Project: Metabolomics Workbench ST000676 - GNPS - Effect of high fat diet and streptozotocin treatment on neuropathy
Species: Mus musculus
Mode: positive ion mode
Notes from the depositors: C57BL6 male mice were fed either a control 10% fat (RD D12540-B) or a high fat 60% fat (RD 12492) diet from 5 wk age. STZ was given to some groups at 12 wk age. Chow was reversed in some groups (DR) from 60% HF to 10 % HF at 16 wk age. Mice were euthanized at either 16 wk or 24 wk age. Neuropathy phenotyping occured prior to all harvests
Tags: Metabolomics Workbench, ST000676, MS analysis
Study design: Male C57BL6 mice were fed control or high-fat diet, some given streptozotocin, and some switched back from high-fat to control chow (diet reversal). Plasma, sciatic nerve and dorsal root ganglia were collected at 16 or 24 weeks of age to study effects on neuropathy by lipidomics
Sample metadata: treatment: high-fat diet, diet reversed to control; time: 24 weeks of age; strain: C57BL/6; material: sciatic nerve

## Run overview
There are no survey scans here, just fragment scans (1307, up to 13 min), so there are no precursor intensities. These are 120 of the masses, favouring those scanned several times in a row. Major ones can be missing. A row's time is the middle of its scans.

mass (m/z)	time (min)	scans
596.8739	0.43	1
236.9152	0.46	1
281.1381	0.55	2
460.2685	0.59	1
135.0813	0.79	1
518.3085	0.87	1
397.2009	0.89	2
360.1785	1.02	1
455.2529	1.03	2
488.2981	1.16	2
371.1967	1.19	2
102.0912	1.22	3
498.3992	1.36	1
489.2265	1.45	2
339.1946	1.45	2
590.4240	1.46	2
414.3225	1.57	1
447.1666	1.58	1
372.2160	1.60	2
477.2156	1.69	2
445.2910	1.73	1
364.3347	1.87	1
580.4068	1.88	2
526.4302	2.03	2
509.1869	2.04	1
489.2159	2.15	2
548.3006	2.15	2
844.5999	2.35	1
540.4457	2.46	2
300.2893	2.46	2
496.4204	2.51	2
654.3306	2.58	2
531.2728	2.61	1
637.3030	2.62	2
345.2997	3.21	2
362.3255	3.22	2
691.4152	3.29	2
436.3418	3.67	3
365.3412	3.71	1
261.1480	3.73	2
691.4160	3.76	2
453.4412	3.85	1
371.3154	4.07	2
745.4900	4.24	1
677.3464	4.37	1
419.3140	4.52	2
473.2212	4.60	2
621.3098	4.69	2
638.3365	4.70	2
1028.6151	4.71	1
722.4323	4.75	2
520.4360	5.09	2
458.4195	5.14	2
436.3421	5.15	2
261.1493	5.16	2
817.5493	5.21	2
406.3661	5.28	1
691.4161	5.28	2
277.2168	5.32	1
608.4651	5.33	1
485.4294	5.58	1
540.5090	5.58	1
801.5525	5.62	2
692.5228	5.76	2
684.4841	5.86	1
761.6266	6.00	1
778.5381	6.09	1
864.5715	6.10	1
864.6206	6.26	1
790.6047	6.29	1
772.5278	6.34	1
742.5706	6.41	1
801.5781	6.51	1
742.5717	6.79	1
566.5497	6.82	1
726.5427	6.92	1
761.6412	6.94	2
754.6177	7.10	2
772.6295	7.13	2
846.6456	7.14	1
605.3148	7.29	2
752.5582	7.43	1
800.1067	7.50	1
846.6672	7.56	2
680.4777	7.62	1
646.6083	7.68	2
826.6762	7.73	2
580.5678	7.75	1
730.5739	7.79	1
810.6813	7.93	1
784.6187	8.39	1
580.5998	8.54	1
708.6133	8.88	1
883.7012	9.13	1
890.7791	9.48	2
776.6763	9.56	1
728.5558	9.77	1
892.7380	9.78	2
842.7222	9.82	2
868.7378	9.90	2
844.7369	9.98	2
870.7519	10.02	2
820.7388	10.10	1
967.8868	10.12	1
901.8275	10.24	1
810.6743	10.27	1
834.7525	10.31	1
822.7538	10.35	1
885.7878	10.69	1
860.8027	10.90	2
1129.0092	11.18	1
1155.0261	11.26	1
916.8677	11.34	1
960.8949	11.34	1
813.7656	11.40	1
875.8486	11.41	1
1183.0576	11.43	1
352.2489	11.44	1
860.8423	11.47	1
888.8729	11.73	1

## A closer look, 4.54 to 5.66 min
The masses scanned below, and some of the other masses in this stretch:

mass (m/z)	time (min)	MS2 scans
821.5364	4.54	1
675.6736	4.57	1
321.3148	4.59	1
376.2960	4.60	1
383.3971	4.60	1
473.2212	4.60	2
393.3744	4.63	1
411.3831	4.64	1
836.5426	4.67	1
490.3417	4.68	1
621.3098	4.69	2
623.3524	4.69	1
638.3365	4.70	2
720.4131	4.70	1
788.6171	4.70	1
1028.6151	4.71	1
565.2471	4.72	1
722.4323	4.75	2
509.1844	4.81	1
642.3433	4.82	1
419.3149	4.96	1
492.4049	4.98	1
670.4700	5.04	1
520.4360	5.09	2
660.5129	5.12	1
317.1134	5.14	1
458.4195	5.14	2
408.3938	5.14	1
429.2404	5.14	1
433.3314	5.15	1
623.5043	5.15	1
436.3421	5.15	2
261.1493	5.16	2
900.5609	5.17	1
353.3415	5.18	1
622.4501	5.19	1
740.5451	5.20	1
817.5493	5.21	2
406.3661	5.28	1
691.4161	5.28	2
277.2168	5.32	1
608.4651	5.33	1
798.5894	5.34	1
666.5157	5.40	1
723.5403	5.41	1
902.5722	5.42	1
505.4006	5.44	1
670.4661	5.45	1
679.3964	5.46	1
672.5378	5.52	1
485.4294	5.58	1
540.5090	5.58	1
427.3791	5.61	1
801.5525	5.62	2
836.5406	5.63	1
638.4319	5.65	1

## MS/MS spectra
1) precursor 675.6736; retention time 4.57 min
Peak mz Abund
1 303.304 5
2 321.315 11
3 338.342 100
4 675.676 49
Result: Ion formula C44H87N2O2+; adduct and structure open. Class: Fatty Acyls.
Annotated peaks: 675.676 = precursor; 338.342 = C22H44NO+; 321.315 = C22H41O+; 303.304 = C22H39+

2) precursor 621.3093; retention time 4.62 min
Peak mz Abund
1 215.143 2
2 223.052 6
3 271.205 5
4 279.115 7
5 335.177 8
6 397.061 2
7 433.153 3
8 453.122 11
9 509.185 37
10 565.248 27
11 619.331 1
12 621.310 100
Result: Likely formula C33H50O7P2 ([M+H]+, ion C33H51O7P2+). Class: Benzene and substituted derivatives.
Annotated peaks: 621.310 = precursor; 565.248 = C29H43O7P2+ loss of C4H8; 509.185 = C25H35O7P2+; 453.122 = C21H27O7P2+; 433.153 = C19H31O7P2+; 397.061 = C17H19O7P2+; 271.205 = C19H27O+; 223.052 = C11H12O3P+; 215.143 = C15H19O+

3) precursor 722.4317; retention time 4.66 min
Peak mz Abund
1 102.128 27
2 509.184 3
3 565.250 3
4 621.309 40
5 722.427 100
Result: Tentative formulas, best first: C35H64NO14+ 0.16. Low-mass fragments fit 102.128 C6H16N+.

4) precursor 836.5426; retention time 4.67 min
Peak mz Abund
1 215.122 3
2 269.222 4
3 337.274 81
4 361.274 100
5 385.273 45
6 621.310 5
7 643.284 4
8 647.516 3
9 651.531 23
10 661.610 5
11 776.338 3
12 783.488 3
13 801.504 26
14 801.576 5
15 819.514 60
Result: Likely formula C46H75O10P ([M+NH4]+, ion C46H79NO10P+).
Annotated peaks: 819.514 = C46H76O10P+ loss of NH3; 801.504 = C46H74O9P+ loss of H2O + NH3; 361.274 = C23H37O3+; 337.274 = C21H37O3+

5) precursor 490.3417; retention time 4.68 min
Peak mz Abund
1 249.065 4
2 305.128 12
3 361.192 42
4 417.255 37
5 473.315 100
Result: Tentative composition C29H49NO3P+.
Annotated peaks: 473.315 = C29H46O3P+ loss of NH3; 417.255 = C25H38O3P+ loss of C4H11N; 361.192 = C21H30O3P+

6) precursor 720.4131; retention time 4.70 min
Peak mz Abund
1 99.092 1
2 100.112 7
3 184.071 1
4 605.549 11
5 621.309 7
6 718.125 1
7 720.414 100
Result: Low-mass fragments fit 100.112 C6H14N+, 99.092 C5H11N2+.

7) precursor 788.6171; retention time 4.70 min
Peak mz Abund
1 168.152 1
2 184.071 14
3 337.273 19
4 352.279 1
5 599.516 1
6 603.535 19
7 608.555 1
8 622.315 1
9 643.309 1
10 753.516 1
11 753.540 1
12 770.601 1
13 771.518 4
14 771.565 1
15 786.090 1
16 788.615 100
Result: Lipid: PC 36:1 (C44H86NO8P, [M+H]+).
Annotated peaks: 788.615 = precursor; 770.601 = C44H85NO7P+ loss of H2O; 603.535 = C39H71O4+; 337.273 = C21H37O3+

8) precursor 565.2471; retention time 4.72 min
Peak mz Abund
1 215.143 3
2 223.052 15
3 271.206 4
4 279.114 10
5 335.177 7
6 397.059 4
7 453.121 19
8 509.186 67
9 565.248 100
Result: Tentative composition C29H43O7P2+.
Annotated peaks: 565.248 = precursor; 509.186 = C25H35O7P2+ loss of C4H8; 453.121 = C21H27O7P2+; 397.059 = C17H19O7P2+; 279.114 = C15H20O3P+; 271.206 = C19H27O+; 223.052 = C11H12O3P+; 215.143 = C15H19O+

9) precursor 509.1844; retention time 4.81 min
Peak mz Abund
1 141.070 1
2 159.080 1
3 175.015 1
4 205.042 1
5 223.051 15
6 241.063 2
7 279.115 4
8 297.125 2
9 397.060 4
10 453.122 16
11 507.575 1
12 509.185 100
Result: Likely metal adduct ion.

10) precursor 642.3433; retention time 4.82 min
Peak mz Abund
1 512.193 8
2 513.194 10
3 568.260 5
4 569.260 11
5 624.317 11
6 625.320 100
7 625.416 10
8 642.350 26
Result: Tentative formulas, best first: C32H52NO12+ 0.18. Precursor loses NH3 to 625.320.

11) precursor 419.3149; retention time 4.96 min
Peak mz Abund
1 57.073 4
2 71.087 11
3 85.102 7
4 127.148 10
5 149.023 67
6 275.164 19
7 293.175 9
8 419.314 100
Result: Likely Diisononyl phthalate, CC(C)CCCCCCOC(=O)c1ccccc1C(=O)OCCCCCCC(C)C or a close isomer (C26H42O4, [M+H]+).
Annotated peaks: 419.314 = precursor; 293.175 = C17H25O4+; 275.164 = C17H23O3+; 149.023 = C8H5O3+; 127.148 = C9H19+

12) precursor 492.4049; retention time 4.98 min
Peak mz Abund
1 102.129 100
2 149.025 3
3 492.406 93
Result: Tentative composition C30H54NO4+.

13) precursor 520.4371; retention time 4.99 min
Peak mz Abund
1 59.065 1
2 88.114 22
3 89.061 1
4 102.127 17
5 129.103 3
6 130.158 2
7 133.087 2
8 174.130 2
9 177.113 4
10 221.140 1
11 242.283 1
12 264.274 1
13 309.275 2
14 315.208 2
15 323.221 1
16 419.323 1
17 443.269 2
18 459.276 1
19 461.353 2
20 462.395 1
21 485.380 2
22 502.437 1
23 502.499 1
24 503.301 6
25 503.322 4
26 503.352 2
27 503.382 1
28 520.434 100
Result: Low-mass fragments fit 130.158 C8H20N+, 102.127 C6H16N+.

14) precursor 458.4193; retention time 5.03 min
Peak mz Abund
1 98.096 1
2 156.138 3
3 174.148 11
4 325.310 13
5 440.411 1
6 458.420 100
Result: Likely formula C27H55NO4 ([M+H]+, ion C27H56NO4+). Class: Fatty Acyls.
Ranked candidates for C27H55NO4 [M+H]+: CCCCCCCCCCCCCCCCCC(=O)OC(C)CN(CC(C)O)CC(C)O (in silico) 0.10; other 0.90
Annotated peaks: 458.420 = precursor; 440.411 = C27H54NO3+ loss of H2O; 325.310 = C21H41O2+; 174.148 = C9H20NO2+; 156.138 = C9H18NO+; 98.096 = C6H12N+

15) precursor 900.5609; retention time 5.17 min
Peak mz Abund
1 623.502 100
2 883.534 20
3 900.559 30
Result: Likely formula C47H79O13P ([M+NH4]+, ion C47H83NO13P+).
Annotated peaks: 900.559 = precursor; 883.534 = C47H80O13P+ loss of NH3

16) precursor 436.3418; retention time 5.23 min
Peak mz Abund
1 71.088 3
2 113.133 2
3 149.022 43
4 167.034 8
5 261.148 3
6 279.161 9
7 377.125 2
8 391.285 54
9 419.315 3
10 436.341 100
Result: Likely formula C26H42O4 ([M+NH4]+, ion C26H46NO4+).
Annotated peaks: 436.341 = precursor; 419.315 = C26H43O4+ loss of NH3; 391.285 = C24H39O4+ loss of C2H7N; 167.034 = C8H7O4+; 149.022 = C8H5O3+

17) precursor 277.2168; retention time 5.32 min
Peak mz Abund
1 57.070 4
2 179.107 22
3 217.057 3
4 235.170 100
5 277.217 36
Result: Likely formula C18H28O2 ([M+H]+, ion C18H29O2+).
Annotated peaks: 277.217 = precursor; 235.170 = C15H23O2+ loss of C3H6; 179.107 = C11H15O2+ loss of C7H14; 57.070 = C4H9+

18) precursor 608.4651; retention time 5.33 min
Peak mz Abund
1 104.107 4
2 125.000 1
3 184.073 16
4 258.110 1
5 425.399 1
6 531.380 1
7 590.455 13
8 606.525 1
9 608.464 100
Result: Lipid: LPC 24:0 (C32H66NO7P, [M+H]+). The spectrum gives chain length, not branching or attachment site.
Annotated peaks: 608.464 = precursor; 590.455 = C32H65NO6P+ loss of H2O; 425.399 = C27H53O3+; 258.110 = C8H21NO6P+; 184.073 = C5H15NO4P+; 104.107 = C5H14NO+

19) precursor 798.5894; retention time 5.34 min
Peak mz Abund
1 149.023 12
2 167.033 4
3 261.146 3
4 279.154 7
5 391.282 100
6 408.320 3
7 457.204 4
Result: Tentative composition C48H80NO8+. This ion alone may not settle the call.
Annotated peaks: 391.282 = C24H39O4+; 149.023 = C8H5O3+

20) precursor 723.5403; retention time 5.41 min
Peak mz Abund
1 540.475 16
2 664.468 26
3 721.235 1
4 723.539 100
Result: Likely formula C39H77N2O6P ([M+Na]+, ion C39H77N2NaO6P+).
Annotated peaks: 723.539 = precursor; 664.468 = C36H68NNaO6P+ loss of C3H9N

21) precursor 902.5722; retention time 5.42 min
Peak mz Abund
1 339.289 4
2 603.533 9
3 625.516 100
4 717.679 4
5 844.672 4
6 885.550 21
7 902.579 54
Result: phosphatidylinositol; PI 38:5; C47H81O13P; [M+NH4]+.
Annotated peaks: 902.579 = precursor; 885.550 = C47H82O13P+ loss of NH3; 603.533 = C39H71O4+; 339.289 = C21H39O3+

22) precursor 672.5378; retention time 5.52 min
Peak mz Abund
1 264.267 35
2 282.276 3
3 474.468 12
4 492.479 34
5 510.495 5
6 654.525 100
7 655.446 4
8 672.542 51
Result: The fragments point to hexosylceramide: HexCer 18:1;O2/14:0, C38H73NO8, [M+H]+.
Annotated peaks: 672.542 = precursor; 492.479 = C32H62NO2+; 474.468 = C32H60NO+; 264.267 = C18H34N+

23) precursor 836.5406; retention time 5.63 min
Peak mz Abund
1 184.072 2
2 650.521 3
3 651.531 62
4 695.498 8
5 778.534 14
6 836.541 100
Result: Lipid: PS 40:6 (C46H78NO10P, [M+H]+).
Annotated peaks: 836.541 = precursor; 778.534 = C44H77NO8P+ loss of C2H2O2; 695.498 = C40H72O7P+

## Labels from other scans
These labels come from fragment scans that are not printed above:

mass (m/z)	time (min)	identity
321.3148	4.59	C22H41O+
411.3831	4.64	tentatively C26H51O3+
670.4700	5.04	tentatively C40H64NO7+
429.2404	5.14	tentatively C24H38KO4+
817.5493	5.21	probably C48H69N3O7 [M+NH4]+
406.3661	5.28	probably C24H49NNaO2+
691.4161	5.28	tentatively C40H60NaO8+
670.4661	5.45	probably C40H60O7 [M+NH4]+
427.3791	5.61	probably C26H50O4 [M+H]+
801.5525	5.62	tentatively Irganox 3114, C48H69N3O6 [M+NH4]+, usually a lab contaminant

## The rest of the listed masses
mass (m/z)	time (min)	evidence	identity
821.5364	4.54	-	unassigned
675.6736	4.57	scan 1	C44H87N2O2+
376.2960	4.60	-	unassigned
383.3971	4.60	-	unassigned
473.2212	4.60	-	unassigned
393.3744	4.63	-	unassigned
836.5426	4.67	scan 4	probably C46H75O10P [M+NH4]+
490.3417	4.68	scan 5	tentatively C29H49NO3P+
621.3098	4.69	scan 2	probably C33H50O7P2 [M+H]+
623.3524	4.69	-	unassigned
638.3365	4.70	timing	probably [M+NH4]+ of the molecule that gives 621.3098 (C33H50O7P2)
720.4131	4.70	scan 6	unassigned
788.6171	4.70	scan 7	PC 36:1, C44H86NO8P [M+H]+
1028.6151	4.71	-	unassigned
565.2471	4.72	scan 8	tentatively C29H43O7P2+
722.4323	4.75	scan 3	unassigned
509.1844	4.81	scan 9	probably a metal adduct ion
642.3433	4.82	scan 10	unassigned
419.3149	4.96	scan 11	likely Diisononyl phthalate or an isomer, C26H42O4 [M+H]+, usually a lab contaminant
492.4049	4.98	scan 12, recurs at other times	tentatively C30H54NO4+ (perhaps background, or a peak's tail)
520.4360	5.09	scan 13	unassigned
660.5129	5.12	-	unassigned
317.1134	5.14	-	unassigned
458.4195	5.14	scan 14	probably C27H55NO4 [M+H]+
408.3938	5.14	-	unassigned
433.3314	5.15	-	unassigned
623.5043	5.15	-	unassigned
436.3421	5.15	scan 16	probably C26H42O4 [M+NH4]+
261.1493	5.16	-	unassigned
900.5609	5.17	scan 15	probably C47H79O13P [M+NH4]+
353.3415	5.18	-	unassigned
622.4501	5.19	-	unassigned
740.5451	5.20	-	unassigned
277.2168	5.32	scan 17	probably C18H28O2 [M+H]+
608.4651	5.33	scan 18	LPC 24:0, C32H66NO7P [M+H]+
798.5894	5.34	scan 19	tentatively C48H80NO8+
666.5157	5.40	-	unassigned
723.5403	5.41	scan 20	probably C39H77N2O6P [M+Na]+
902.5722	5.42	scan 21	PI 38:5, C47H81O13P [M+NH4]+
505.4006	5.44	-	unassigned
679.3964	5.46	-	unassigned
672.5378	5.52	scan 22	HexCer 18:1;O2/14:0, C38H73NO8 [M+H]+
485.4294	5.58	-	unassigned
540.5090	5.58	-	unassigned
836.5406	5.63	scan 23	PS 40:6, C46H78NO10P [M+H]+
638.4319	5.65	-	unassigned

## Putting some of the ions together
- At 4.69 min, 2 masses probably come from one molecule, C33H50O7P2: 621.3098 [M+H]+ and 638.3365 [M+NH4]+.